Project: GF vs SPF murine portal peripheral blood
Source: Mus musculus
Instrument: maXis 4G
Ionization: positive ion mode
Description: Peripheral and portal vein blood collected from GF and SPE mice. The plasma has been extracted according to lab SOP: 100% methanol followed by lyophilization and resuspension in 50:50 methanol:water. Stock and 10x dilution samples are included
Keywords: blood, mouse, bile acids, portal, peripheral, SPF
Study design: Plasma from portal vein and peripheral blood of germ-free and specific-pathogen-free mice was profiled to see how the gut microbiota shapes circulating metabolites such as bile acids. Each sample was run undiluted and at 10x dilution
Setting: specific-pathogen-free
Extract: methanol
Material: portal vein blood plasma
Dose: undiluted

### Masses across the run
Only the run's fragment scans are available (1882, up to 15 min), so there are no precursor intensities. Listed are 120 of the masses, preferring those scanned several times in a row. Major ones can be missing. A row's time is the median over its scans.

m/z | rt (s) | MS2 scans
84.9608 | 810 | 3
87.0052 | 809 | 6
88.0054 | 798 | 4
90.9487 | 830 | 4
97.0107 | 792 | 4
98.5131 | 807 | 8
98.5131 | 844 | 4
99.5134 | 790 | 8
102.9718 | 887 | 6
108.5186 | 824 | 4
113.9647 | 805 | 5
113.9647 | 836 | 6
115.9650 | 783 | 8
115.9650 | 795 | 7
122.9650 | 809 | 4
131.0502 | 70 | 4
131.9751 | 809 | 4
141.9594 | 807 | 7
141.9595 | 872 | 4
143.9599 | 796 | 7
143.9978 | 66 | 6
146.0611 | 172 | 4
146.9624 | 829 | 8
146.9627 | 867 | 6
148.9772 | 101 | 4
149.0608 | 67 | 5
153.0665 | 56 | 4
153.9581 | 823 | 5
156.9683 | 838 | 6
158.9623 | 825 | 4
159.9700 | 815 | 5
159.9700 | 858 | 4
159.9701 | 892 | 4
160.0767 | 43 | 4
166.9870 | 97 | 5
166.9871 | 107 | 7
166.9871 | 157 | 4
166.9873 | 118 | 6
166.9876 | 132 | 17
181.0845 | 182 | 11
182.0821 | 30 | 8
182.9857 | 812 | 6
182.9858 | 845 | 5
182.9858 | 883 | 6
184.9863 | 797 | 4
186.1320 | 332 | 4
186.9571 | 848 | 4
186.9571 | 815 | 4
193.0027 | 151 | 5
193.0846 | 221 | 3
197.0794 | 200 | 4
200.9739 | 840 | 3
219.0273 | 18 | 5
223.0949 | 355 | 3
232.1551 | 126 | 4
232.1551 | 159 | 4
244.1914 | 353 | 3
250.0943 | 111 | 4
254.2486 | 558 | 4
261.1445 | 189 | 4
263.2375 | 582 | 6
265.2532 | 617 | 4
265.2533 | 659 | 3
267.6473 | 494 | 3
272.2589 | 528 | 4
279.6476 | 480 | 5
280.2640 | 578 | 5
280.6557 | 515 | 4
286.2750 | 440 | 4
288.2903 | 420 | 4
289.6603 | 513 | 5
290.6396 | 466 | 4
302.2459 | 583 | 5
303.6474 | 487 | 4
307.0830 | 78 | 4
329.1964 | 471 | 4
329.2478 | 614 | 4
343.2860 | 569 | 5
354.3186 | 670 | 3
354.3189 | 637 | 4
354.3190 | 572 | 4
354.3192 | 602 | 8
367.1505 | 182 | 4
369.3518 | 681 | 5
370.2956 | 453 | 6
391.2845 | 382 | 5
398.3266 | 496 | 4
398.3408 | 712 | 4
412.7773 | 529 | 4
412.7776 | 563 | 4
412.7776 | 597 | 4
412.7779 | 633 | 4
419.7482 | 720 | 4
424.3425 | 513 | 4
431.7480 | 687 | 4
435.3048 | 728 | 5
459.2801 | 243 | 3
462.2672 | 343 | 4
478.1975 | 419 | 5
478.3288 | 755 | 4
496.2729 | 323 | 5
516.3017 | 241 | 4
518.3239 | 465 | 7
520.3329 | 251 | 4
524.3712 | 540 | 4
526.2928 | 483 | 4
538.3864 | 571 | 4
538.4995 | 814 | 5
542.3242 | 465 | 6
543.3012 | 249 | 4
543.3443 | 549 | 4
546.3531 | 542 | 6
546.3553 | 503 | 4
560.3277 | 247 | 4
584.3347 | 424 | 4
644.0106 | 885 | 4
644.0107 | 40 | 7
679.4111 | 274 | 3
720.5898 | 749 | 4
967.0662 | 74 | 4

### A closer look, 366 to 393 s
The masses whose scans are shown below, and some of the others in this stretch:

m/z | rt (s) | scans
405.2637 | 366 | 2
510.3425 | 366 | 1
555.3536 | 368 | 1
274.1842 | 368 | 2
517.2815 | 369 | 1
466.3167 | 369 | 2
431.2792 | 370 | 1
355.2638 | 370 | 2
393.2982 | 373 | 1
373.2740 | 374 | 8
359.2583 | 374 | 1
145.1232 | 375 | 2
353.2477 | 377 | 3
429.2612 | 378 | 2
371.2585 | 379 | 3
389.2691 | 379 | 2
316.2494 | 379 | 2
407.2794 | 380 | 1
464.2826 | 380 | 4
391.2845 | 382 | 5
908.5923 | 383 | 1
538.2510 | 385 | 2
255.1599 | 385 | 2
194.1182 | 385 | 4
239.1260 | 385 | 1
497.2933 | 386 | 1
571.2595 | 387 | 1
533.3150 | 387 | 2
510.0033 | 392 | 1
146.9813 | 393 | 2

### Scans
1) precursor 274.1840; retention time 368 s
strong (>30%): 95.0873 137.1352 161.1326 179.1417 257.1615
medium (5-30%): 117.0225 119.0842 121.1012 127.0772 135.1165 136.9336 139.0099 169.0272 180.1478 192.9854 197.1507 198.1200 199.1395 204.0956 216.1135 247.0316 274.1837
Tentative composition C14H28NO2S+. A better scan would help confirm this.

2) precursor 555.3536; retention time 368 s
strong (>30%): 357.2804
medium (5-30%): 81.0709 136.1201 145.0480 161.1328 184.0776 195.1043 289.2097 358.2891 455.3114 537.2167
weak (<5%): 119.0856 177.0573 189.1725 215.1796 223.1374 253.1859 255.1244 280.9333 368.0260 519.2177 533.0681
Ion C30H51O9+, likely [M+H]+ of C30H50O9; structure open. Confidence 0.76. Likely class: Steroids and steroid derivatives.
Fragment ions: 81.0709: C6H9+; 119.0856: C9H11+; 161.1328: C12H17+; 255.1244: C13H19O5+; 357.2804: C24H37O2+; 358.2891: C24H38O2+•
Ranked candidates for C30H50O9 [M+H]+: 0.22 CC(CCC(=O)O)C1CCC2C3CCC4CC(OC5OC(CO)C(O)C(O)C5O)CCC4(C)C3CC(O)C12C; 0.09 chenodeoxycholic acid-3-O-glucoside, CC(CCC(=O)O)C1CCC2C3C(O)CC4CC(OC5OC(CO)C(O)C(O)C5O)CCC4(C)C3CCC12C; 0.69 something else

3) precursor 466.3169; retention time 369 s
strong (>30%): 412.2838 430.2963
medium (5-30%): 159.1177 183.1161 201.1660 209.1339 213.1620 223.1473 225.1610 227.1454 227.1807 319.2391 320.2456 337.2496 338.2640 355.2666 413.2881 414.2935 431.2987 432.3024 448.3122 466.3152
Putatively glycocholic acid (C26H43NO6, [M+H]+): CC(CCC(=O)NCC(=O)O)C1CCC2C3C(O)CC4CC(O)CCC4(C)C3CC(O)C12C. Belongs to Steroids and steroid derivatives.
Fragment ions: 159.1177: C12H15+; 201.1660: C15H21+; 209.1339: C16H17+; 227.1454: C16H19O+; 227.1807: C17H23+; 320.2456: C16H34NO5+; 412.2838: C23H40O6+•; 430.2963: C26H40NO4+ (2 H2O lost); 466.3152: C26H44NO6+ precursor

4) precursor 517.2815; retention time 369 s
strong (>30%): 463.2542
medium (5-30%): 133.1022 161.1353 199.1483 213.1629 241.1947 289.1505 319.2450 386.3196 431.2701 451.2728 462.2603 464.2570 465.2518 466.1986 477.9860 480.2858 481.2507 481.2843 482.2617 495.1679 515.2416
Tentative composition C26H45O8S+. A better scan would help confirm this. Confidence 0.74.
Fragment ions: 133.1022: C10H13+; 319.2450: C24H31+; 451.2728: C25H39O7+; 463.2542: C26H39O5S+ (3 H2O lost)
Ranked candidates: 0.10 CC(C=CC(C)C1CC(O)C2C3CC(O)C4(O)CC(O)CCC4(C)C3CCC12C)COS(=O)(=O)O as [M+H]+; 0.03 CC(CCC(O)C(CO)OS(=O)(=O)O)C1CCC2C3C(O)CC4CC(O)CCC4(C)C3CC(O)C12C as [M+H-H2O]+; 0.87 something else

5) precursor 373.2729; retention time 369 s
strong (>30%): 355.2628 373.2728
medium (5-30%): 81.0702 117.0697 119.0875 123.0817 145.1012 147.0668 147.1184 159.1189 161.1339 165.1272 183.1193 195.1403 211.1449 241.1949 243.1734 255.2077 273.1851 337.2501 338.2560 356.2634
Fragments with one fitting formula: 161.1339 C12H17+, 123.0817 C8H11O+, 81.0702 C6H9+.

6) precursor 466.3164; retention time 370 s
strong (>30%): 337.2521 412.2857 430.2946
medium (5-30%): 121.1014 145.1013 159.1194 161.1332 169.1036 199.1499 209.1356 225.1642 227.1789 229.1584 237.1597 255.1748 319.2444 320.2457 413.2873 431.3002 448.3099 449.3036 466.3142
Level 2: glycocholic acid | C26H43NO6 | [M+H]+ | C(CC(=O)NCC(=O)O)C(C)C1CCC2C3C(O)CC4CC(O)CCC4(C)C3CC(O)C12C. (Steroids and steroid derivatives).
Fragment ions: 199.1499: C15H19+; 225.1642: C17H21+; 319.2444: C24H31+; 320.2457: C16H34NO5+; 412.2857: C26H38NO3+ (3 H2O lost); 448.3099: C26H42NO5+ (H2O lost); 466.3142: C26H44NO6+ precursor

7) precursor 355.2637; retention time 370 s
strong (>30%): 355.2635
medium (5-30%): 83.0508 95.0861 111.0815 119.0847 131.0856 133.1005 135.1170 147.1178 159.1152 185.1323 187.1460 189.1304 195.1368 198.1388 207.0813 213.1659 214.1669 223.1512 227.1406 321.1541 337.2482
Tentative composition C24H35O2+.

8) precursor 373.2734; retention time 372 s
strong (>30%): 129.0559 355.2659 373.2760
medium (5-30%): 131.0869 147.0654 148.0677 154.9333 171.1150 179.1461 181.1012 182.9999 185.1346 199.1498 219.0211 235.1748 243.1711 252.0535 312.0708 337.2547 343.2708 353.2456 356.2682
The ion is C24H37O3+. Confidence 0.98.
Fragment ions: 129.0559: C6H9O3+; 131.0869: C10H11+; 185.1346: C14H17+; 199.1498: C15H19+; 337.2547: C24H33O+ (2 H2O lost); 355.2659: C24H35O2+ (H2O lost); 373.2760: C24H37O3+ precursor

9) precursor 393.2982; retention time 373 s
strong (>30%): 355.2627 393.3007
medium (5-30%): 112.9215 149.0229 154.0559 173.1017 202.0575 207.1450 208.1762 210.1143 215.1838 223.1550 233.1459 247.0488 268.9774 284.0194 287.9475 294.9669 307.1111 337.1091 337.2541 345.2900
Tentative composition C22H42NaO4+. Another ion of the same compound would help confirm this. Some main peaks are unassigned, so the spectrum may be mixed.

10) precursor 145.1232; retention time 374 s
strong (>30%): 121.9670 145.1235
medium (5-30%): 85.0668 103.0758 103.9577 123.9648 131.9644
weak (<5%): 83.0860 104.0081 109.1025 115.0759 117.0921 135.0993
Ion C8H17O2+, likely [M+H]+ of C8H16O2; structure open.

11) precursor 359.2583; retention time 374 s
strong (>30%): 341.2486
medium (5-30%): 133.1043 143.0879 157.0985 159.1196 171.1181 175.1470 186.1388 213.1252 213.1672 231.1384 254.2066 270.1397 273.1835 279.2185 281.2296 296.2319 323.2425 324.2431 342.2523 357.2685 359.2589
The ion is C23H35O3+. Confidence 1.00.
Fragment ions: 171.1181: C13H15+; 341.2486: C23H33O2+ (H2O lost); 359.2589: C23H35O3+ precursor

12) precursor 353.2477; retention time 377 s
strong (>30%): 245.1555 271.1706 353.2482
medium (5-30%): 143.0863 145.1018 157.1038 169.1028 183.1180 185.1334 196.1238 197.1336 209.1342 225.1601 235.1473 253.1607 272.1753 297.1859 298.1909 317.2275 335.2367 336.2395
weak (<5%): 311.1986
The ion is C24H33O2+. Confidence 1.00. Likely class: Steroids and steroid derivatives. May be an in-source fragment.
Fragment ions: 143.0863: C11H11+; 145.1018: C11H13+; 169.1028: C13H13+; 183.1180: C14H15+; 185.1334: C14H17+; 197.1336: C15H17+; 209.1342: C16H17+; 245.1555: C16H21O2+; 253.1607: C18H21O+; 271.1706: C18H23O2+ (C6H10 lost); 297.1859: C20H25O2+ (C4H8 lost); 317.2275: C24H29+ (2 H2O lost); 353.2482: C24H33O2+ precursor

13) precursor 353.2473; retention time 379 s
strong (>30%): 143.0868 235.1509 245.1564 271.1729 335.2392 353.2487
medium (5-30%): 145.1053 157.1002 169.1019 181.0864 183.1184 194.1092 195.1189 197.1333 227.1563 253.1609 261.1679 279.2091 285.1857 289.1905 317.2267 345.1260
Tentative composition C24H33O2+. May be an in-source fragment.

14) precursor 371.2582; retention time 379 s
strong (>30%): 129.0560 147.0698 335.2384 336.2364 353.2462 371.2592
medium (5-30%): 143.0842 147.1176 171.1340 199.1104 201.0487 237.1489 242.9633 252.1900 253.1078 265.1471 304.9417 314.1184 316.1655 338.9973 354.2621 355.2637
The ion is C24H35O3+. May be an in-source fragment. Some main peaks are unassigned, so the spectrum may be mixed.

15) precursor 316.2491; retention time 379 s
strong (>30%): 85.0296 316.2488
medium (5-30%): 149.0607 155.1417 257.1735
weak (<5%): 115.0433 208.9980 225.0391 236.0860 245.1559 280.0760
Tentative composition C17H34NO4+. A better scan would help confirm this. Confidence 0.90.
Fragment ions: 85.0296: C4H5O2+; 149.0607: C9H9O2+; 316.2488: C17H34NO4+ precursor

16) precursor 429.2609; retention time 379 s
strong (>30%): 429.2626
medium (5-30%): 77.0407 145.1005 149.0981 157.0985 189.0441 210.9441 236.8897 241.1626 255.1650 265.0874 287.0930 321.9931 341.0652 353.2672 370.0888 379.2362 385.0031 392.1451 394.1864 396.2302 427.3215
The ion is C24H38NaO5+. Another ion of the same compound would help confirm this.

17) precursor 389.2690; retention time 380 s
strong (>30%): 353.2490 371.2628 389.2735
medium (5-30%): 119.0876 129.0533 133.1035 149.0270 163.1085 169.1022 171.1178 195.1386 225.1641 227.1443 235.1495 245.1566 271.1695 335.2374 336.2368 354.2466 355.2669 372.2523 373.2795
The ion is C24H37O4+.

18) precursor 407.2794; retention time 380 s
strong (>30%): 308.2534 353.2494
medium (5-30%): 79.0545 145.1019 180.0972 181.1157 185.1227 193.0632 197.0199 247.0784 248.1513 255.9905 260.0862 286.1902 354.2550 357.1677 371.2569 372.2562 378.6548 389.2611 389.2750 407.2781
Ion C24H39O5+, likely [M+H]+ of C24H38O5; structure open.

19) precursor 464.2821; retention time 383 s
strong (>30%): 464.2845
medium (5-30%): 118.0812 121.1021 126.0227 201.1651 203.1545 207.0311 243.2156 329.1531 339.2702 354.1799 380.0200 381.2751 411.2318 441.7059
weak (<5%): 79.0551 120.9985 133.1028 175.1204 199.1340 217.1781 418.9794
The ion is C26H42NO4S+. A better scan would help confirm this.

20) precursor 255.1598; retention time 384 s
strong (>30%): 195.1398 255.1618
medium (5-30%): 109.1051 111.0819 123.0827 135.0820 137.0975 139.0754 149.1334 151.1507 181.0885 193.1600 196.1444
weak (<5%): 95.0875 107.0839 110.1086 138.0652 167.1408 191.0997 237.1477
Ion C14H23O4+, likely [M+H]+ of C14H22O4; structure open. A better scan would help confirm this. Confidence 0.75.
Fragment ions: 111.0819: C7H11O+; 135.0820: C9H11O+; 137.0975: C9H13O+; 139.0754: C8H11O2+; 149.1334: C11H17+; 193.1600: C13H21O+ (CH2O3 lost); 195.1398: C12H19O2+ (C2H4O2 lost); 255.1618: C14H23O4+ precursor

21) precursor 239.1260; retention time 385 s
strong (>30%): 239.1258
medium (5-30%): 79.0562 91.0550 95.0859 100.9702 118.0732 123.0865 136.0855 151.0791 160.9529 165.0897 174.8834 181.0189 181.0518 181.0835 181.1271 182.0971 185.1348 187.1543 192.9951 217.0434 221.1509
Tentative composition C11H20NaO4+. Another ion of the same compound would help confirm this.

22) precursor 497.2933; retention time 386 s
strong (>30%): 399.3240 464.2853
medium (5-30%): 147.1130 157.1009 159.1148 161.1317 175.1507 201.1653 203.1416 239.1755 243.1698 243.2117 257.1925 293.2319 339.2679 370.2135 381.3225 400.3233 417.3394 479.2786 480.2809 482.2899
Tentative composition C27H45O6S+. May be an in-source fragment. Some main peaks are unassigned, so the spectrum may be mixed.

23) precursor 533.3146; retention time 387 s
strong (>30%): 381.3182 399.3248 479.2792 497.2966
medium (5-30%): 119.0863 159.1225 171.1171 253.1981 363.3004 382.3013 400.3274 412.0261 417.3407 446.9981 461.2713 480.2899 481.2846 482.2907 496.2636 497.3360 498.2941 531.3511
The ion is C27H49O8S+. Some main peaks are unassigned, so the spectrum may be mixed.

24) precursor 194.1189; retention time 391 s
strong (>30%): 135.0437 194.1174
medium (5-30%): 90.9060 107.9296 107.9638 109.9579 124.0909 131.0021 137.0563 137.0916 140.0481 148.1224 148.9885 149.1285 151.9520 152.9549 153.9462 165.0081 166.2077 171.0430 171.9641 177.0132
Likely inorganic or metal-containing ion. A better scan would help confirm this. Confidence 0.78.

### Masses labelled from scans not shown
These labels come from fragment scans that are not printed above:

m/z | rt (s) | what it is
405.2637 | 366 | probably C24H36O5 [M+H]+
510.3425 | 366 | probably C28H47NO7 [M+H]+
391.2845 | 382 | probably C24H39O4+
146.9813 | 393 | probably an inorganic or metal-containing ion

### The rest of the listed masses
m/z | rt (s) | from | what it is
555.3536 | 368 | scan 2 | probably C30H50O9 [M+H]+
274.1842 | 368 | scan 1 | tentatively C14H28NO2S+
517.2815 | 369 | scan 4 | tentatively C26H45O8S+
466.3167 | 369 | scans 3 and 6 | putatively glycocholic acid, C26H43NO6 [M+H]+
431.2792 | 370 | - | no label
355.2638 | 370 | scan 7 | tentatively C24H35O2+
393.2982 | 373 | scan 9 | tentatively C22H42NaO4+ (the spectrum may be mixed)
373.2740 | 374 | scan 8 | C24H37O3+
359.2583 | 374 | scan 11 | C23H35O3+
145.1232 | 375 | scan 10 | probably C8H16O2 [M+H]+
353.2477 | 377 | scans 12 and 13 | C24H33O2+
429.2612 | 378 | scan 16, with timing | probably [M+Na]+ of the molecule that gives 407.2794 (C24H38O5)
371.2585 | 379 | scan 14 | probably C24H35O3+ (the spectrum may be mixed)
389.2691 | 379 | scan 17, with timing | probably [M+H-H2O]+ of the molecule that gives 407.2794 (C24H38O5)
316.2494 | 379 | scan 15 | tentatively C17H34NO4+
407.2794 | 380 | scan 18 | probably C24H38O5 [M+H]+
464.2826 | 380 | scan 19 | probably C26H42NO4S+
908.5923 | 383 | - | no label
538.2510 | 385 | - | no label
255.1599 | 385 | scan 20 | probably C14H22O4 [M+H]+
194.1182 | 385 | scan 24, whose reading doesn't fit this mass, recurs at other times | no label (perhaps background, or a peak's tail)
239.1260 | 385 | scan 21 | tentatively C11H20NaO4+
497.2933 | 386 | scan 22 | tentatively C27H45O6S+ (the spectrum may be mixed)
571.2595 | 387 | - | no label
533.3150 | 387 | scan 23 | probably C27H49O8S+ (the spectrum may be mixed)
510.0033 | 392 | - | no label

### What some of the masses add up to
- At 380 s, 3 masses probably come from one molecule, C24H38O5: 407.2794 [M+H]+, 429.2612 [M+Na]+ and 389.2691 [M+H-H2O]+.